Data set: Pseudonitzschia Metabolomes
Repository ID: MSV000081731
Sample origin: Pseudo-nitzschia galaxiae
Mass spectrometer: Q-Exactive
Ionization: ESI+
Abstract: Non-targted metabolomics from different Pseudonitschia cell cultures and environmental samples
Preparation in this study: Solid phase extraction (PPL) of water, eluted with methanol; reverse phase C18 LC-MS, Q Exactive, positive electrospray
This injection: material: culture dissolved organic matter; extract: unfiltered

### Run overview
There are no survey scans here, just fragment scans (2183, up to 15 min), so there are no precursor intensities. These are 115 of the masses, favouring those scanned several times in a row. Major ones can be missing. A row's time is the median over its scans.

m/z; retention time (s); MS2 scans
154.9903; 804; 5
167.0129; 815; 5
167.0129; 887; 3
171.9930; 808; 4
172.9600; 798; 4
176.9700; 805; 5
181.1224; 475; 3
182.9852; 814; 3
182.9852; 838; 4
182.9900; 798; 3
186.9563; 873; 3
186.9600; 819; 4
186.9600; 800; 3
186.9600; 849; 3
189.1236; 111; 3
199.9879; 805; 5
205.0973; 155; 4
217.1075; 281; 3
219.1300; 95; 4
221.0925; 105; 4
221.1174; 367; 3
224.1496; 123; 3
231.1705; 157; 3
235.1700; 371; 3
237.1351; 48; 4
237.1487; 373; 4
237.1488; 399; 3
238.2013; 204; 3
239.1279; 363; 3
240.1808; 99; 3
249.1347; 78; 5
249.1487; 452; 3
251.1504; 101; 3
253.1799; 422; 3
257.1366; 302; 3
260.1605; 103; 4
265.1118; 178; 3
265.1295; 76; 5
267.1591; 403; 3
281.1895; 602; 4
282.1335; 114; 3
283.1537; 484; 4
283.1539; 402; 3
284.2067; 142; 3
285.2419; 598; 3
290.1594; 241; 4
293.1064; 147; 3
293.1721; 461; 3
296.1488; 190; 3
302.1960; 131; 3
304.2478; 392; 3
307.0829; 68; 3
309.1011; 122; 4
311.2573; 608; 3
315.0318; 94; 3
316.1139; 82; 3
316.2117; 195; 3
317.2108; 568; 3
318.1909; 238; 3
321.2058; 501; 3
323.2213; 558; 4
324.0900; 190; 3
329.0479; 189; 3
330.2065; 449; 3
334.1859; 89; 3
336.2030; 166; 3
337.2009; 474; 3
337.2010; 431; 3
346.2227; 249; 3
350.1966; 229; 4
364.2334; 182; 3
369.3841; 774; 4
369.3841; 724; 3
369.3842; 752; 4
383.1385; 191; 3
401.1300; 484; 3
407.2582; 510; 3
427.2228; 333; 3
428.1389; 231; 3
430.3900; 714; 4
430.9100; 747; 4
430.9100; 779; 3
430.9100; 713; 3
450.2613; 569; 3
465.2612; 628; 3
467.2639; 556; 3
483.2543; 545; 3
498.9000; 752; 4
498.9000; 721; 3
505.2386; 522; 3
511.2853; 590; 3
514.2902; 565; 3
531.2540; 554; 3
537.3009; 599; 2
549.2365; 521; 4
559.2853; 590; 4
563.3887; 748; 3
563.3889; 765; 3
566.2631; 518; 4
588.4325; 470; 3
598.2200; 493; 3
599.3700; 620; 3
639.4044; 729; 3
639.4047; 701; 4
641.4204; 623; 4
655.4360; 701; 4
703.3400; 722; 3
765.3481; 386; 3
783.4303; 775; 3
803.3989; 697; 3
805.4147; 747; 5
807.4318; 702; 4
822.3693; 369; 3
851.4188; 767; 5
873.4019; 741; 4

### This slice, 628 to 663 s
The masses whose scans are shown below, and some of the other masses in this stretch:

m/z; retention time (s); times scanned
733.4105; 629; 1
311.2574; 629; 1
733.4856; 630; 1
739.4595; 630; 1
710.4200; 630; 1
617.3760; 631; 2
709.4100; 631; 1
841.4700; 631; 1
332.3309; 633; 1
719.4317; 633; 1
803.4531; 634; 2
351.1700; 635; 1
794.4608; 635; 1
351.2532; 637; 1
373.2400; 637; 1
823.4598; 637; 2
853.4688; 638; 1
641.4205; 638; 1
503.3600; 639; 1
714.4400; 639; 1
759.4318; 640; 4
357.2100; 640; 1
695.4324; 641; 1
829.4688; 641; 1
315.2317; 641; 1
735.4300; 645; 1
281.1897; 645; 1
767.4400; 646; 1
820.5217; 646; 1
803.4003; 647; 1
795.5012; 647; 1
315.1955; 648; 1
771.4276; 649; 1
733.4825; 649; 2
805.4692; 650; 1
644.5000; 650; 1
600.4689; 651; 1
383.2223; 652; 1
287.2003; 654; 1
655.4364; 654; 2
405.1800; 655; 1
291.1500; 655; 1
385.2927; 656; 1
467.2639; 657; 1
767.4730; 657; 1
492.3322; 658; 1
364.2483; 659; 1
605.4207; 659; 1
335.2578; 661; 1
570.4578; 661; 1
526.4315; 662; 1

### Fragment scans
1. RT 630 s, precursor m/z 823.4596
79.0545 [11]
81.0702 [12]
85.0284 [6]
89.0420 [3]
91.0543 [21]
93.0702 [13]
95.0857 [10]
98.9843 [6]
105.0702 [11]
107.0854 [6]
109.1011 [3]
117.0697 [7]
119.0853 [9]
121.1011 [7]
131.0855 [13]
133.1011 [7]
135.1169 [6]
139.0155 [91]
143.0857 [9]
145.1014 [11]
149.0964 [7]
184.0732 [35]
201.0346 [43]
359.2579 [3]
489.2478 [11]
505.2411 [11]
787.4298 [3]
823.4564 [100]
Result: Low-mass fragments fit 131.0855 C10H11+, 93.0702 C7H9+, 91.0543 C7H7+, 81.0702 C6H9+, 79.0545 C6H7+. Possible markers: 91.0543 (benzyl or tropylium).

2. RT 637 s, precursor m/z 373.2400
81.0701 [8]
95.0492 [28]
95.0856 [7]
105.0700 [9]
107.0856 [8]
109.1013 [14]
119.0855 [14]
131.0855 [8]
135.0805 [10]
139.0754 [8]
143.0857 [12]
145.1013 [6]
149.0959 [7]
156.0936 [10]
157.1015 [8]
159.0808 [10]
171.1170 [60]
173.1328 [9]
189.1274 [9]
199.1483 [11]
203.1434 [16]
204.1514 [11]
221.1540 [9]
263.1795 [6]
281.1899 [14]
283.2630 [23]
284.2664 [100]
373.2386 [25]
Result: Low-mass fragments fit 171.1170 C13H15+, 143.0857 C11H11+, 119.0855 C9H11+, 109.1013 C8H13+, 95.0492 C6H7O+.

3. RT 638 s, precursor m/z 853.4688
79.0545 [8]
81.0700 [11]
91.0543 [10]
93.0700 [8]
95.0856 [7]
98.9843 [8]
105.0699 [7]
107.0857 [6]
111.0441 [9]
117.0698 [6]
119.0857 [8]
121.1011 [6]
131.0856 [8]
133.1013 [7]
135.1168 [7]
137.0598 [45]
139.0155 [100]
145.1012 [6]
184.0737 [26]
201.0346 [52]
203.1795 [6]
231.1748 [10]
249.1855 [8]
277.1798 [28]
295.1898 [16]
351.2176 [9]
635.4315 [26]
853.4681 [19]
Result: Low-mass fragments fit 137.0598 C8H9O2+, 111.0441 C6H7O2+, 91.0543 C7H7+, 81.0700 C6H9+, 79.0545 C6H7+.

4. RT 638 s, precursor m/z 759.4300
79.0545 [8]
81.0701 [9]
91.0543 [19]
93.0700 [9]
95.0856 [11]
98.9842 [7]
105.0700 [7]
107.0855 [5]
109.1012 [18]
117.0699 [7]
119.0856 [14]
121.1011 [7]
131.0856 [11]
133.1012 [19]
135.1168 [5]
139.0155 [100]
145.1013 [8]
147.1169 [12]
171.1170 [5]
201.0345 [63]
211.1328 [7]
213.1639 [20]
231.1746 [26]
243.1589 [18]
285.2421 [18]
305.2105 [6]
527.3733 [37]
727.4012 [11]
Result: Low-mass fragments fit 147.1169 C11H15+, 133.1012 C10H13+, 119.0856 C9H11+, 109.1012 C8H13+, 91.0543 C7H7+. Possible markers: 91.0543 (benzyl or tropylium).

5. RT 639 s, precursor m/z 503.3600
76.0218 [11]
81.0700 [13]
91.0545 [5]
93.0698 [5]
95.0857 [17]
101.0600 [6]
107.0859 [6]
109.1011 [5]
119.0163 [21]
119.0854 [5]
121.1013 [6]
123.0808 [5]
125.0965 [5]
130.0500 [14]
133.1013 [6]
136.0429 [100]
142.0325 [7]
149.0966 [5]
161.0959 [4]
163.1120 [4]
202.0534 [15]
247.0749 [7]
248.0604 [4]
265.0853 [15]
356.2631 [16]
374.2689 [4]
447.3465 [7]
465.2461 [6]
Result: Low-mass fragments fit 133.1013 C10H13+, 130.0500 C5H8NO3+, 121.1013 C9H13+, 95.0857 C7H11+, 81.0700 C6H9+.

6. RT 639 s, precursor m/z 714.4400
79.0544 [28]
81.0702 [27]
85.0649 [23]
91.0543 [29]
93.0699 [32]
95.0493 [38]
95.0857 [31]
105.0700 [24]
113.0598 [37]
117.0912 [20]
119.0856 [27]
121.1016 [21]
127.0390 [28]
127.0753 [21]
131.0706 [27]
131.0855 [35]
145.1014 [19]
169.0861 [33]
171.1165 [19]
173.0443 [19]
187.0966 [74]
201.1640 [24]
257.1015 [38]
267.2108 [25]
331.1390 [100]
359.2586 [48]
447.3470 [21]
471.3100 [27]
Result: Low-mass fragments fit 169.0861 C9H13O3+, 131.0855 C10H11+, 113.0598 C6H9O2+, 95.0493 C6H7O+, 93.0699 C7H9+.

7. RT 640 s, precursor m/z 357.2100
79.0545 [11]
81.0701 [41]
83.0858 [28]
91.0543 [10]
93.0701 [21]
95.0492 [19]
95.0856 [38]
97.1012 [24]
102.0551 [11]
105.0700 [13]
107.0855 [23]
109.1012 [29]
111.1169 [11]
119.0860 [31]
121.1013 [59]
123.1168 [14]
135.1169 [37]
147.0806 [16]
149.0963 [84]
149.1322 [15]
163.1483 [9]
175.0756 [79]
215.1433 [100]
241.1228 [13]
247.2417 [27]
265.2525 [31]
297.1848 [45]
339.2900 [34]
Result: Low-mass fragments fit 149.0963 C10H13O+, 135.1169 C10H15+, 121.1013 C9H13+, 95.0856 C7H11+, 81.0701 C6H9+.

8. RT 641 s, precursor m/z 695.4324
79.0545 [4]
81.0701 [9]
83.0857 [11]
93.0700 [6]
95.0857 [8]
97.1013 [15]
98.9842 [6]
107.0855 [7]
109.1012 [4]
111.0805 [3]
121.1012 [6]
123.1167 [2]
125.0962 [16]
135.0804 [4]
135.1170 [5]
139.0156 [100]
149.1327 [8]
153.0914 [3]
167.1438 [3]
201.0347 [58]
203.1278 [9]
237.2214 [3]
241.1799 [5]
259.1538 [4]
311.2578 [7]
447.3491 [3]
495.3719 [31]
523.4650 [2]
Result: Low-mass fragments fit 149.1327 C11H17+, 125.0962 C8H13O+, 97.1013 C7H13+, 83.0857 C6H11+, 81.0701 C6H9+.

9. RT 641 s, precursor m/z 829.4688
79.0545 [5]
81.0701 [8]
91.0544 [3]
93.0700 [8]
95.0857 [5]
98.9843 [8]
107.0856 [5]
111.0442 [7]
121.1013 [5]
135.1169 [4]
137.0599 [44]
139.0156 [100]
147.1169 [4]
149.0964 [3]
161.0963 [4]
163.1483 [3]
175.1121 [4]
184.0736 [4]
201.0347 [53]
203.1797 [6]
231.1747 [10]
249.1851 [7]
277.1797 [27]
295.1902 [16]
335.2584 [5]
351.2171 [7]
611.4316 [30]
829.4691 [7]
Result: Low-mass fragments fit 137.0599 C8H9O2+, 111.0442 C6H7O2+, 107.0856 C8H11+, 93.0700 C7H9+, 81.0701 C6H9+.

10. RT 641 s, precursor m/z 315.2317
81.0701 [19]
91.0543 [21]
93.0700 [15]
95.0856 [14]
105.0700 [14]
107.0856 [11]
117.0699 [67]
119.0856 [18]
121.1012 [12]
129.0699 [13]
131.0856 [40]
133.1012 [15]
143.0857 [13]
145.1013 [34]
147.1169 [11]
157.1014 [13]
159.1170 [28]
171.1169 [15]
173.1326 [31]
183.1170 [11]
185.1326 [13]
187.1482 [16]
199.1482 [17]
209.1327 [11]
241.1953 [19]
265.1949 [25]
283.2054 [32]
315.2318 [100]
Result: A weak lead: FA 20:5;O methyl ester, C21H32O3, [M+H-H2O]+. Confidence 0.84.

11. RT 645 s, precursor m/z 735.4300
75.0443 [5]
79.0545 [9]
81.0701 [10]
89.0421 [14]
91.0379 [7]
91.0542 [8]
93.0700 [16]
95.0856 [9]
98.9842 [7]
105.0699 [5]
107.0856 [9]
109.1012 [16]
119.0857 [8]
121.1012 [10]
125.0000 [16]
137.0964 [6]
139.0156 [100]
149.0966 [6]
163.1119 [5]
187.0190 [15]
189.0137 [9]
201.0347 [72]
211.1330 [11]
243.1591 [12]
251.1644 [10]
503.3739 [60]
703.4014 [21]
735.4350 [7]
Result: Low-mass fragments fit 121.1012 C9H13+, 109.1012 C8H13+, 107.0856 C8H11+, 93.0700 C7H9+, 81.0701 C6H9+.

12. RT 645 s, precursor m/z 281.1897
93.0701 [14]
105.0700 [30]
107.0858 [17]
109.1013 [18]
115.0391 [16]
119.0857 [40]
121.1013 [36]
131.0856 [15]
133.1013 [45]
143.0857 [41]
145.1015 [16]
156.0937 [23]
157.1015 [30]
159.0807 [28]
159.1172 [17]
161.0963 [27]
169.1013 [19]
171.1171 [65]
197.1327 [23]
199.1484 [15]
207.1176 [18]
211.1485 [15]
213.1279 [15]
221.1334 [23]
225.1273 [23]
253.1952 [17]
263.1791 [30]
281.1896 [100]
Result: Ion formula C20H25O+; adduct and structure open. Confidence 1.00.

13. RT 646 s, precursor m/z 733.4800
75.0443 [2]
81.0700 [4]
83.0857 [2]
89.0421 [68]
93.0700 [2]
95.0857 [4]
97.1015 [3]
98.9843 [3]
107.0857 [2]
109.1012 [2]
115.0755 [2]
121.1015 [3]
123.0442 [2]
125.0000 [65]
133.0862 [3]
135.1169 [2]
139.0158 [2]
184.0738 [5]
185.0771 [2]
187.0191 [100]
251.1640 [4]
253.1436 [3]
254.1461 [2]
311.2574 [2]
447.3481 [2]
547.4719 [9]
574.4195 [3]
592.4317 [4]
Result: Tentative composition C40H71NaO8P+. This ion alone may not settle the call.

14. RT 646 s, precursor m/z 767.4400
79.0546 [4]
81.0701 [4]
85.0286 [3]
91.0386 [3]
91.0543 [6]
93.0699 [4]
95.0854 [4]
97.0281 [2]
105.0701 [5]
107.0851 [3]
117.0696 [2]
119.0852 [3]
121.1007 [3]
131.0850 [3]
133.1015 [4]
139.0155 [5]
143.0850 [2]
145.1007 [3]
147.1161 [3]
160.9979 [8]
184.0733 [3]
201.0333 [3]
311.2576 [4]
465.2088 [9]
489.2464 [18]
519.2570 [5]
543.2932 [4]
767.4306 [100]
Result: Low-mass fragments fit 105.0701 C8H9+, 95.0854 C7H11+, 93.0699 C7H9+, 91.0543 C7H7+, 81.0701 C6H9+. Possible markers: 91.0543 (benzyl or tropylium).

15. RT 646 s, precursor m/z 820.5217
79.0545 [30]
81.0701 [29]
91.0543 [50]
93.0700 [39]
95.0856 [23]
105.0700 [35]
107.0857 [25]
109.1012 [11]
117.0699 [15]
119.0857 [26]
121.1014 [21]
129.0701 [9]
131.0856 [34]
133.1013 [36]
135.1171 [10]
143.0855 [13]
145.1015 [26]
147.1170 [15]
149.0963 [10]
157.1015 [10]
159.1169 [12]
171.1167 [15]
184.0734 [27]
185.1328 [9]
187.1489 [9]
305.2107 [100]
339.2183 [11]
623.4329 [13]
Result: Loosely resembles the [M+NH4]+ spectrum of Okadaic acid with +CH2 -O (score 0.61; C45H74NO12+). Low-mass fragments fit 133.1013 C10H13+, 131.0856 C10H11+, 105.0700 C8H9+, 93.0700 C7H9+, 91.0543 C7H7+. Possible markers: 91.0543 (benzyl or tropylium).

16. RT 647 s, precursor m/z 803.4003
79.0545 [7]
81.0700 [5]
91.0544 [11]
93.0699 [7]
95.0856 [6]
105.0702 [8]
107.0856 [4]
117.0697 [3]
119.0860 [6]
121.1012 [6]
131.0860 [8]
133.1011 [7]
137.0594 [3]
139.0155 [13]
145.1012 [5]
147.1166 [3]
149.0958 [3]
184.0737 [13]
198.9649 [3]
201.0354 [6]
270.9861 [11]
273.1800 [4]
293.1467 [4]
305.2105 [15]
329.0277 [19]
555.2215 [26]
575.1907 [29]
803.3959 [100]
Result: Low-mass fragments fit 133.1011 C10H13+, 131.0860 C10H11+, 105.0702 C8H9+, 93.0699 C7H9+, 91.0544 C7H7+. Possible markers: 91.0544 (benzyl or tropylium).

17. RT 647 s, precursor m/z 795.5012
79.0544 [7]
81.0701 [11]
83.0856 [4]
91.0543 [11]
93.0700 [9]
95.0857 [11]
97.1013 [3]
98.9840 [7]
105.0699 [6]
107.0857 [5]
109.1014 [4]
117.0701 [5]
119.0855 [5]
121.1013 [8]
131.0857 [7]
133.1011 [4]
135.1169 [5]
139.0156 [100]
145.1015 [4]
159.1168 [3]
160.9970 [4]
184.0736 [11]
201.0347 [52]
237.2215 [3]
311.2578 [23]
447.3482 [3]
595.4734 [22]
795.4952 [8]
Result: Low-mass fragments fit 121.1013 C9H13+, 95.0857 C7H11+, 93.0700 C7H9+, 91.0543 C7H7+, 81.0701 C6H9+.

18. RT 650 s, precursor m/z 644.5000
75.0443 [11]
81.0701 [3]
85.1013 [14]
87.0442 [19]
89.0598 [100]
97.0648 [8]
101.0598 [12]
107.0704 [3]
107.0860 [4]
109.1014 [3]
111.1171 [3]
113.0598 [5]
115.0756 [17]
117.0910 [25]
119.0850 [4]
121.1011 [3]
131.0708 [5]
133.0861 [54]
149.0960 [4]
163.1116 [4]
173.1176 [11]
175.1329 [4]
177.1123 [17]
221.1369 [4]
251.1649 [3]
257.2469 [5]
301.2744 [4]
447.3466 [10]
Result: Low-mass fragments fit 133.0861 C6H13O3+, 117.0910 C6H13O2+, 115.0756 C6H11O2+, 89.0598 C4H9O2+, 87.0442 C4H7O2+. Possible markers: 133.0861 (polyethylene glycol unit), 89.0598 (polyethylene glycol unit).

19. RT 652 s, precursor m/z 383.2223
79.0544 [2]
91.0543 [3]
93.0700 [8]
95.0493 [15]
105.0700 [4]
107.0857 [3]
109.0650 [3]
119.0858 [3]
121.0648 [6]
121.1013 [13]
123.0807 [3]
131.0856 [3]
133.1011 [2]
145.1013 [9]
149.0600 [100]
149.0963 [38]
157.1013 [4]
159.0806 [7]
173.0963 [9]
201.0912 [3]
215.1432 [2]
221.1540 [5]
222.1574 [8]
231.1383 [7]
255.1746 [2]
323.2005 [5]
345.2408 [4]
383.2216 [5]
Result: Fragment formulas: 149.0963 C10H13O+, 149.0600 C9H9O2+, 121.1013 C9H13+, 95.0493 C6H7O+. Ion formula C24H31O4+; adduct and structure open. Confidence 0.94.

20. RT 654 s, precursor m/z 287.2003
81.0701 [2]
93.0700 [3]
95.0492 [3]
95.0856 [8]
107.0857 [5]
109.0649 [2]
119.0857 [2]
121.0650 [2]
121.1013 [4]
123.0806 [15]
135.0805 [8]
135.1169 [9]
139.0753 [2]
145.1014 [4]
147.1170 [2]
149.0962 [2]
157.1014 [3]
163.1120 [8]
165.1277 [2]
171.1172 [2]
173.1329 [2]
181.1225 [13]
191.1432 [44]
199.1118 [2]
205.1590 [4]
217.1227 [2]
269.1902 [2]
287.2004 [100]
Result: Fragment formulas: 191.1432 C13H19O+, 123.0806 C8H11O+. Ion formula C19H27O2+; adduct and structure open. Confidence 1.00.

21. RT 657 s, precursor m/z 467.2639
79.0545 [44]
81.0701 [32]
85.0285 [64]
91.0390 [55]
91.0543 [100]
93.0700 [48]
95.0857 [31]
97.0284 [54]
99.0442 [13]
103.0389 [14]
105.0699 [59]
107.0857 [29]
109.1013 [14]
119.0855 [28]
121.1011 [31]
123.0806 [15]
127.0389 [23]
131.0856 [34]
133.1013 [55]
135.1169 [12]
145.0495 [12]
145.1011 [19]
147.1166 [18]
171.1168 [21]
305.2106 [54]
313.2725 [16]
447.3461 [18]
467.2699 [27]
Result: Ion formula C25H39O8+; adduct and structure open. Confidence 0.96.

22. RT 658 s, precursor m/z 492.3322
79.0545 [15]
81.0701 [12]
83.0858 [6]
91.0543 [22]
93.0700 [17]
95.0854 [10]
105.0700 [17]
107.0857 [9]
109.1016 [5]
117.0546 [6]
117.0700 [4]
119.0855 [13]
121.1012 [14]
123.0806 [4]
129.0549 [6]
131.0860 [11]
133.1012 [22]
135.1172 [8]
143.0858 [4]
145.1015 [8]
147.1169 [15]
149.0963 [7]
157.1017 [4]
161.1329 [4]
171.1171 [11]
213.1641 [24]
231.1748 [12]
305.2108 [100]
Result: Assigned ions: 305.2108 C19H29O3+, 213.1641 C16H21+, 91.0543 C7H7+. Ion formula C28H46NO6+; adduct and structure open. Confidence 0.91.

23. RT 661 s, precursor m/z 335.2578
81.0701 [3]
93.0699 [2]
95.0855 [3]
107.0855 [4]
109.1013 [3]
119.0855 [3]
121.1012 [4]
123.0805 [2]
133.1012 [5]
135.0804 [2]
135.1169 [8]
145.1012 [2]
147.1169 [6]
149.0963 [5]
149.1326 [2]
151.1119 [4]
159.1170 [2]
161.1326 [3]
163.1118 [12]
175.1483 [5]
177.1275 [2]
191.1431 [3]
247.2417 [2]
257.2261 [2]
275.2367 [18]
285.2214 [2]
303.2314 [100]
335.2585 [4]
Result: Likely formula C21H34O3 ([M+H]+, ion C21H35O3+). Confidence 0.90.

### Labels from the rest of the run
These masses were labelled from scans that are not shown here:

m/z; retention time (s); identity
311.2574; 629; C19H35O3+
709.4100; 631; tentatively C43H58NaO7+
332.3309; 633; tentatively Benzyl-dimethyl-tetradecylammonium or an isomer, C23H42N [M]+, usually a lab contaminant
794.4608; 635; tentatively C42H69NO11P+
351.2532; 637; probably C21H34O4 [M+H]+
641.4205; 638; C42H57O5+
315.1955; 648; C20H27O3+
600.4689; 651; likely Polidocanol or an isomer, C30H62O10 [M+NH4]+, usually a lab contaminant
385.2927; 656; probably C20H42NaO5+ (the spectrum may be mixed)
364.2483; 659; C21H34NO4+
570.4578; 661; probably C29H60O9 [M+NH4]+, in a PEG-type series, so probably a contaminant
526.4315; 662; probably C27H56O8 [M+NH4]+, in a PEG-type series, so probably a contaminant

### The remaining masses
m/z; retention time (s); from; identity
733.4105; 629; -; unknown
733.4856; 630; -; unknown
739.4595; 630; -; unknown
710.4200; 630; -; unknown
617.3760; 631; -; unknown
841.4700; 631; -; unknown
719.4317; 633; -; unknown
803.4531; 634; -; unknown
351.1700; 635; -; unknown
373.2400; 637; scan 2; unknown
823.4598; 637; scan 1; unknown
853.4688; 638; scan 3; unknown
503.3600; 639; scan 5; unknown
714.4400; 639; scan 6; unknown
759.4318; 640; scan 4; unknown
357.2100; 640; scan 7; unknown
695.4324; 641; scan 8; unknown
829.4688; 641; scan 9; unknown
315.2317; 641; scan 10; tentatively FA 20:5;O methyl ester, C21H32O3 [M+H-H2O]+
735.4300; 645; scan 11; unknown
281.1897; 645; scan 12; C20H25O+
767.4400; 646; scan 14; unknown
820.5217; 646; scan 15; unknown
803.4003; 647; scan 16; unknown
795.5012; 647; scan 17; unknown
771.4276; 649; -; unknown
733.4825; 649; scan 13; tentatively C40H71NaO8P+
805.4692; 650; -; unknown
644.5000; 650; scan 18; unknown
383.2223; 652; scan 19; C24H31O4+
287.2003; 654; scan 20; C19H27O2+
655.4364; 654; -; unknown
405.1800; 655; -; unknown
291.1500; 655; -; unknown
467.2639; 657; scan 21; C25H39O8+
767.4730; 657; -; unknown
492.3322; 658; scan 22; C28H46NO6+
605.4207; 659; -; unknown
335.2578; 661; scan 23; probably C21H34O3 [M+H]+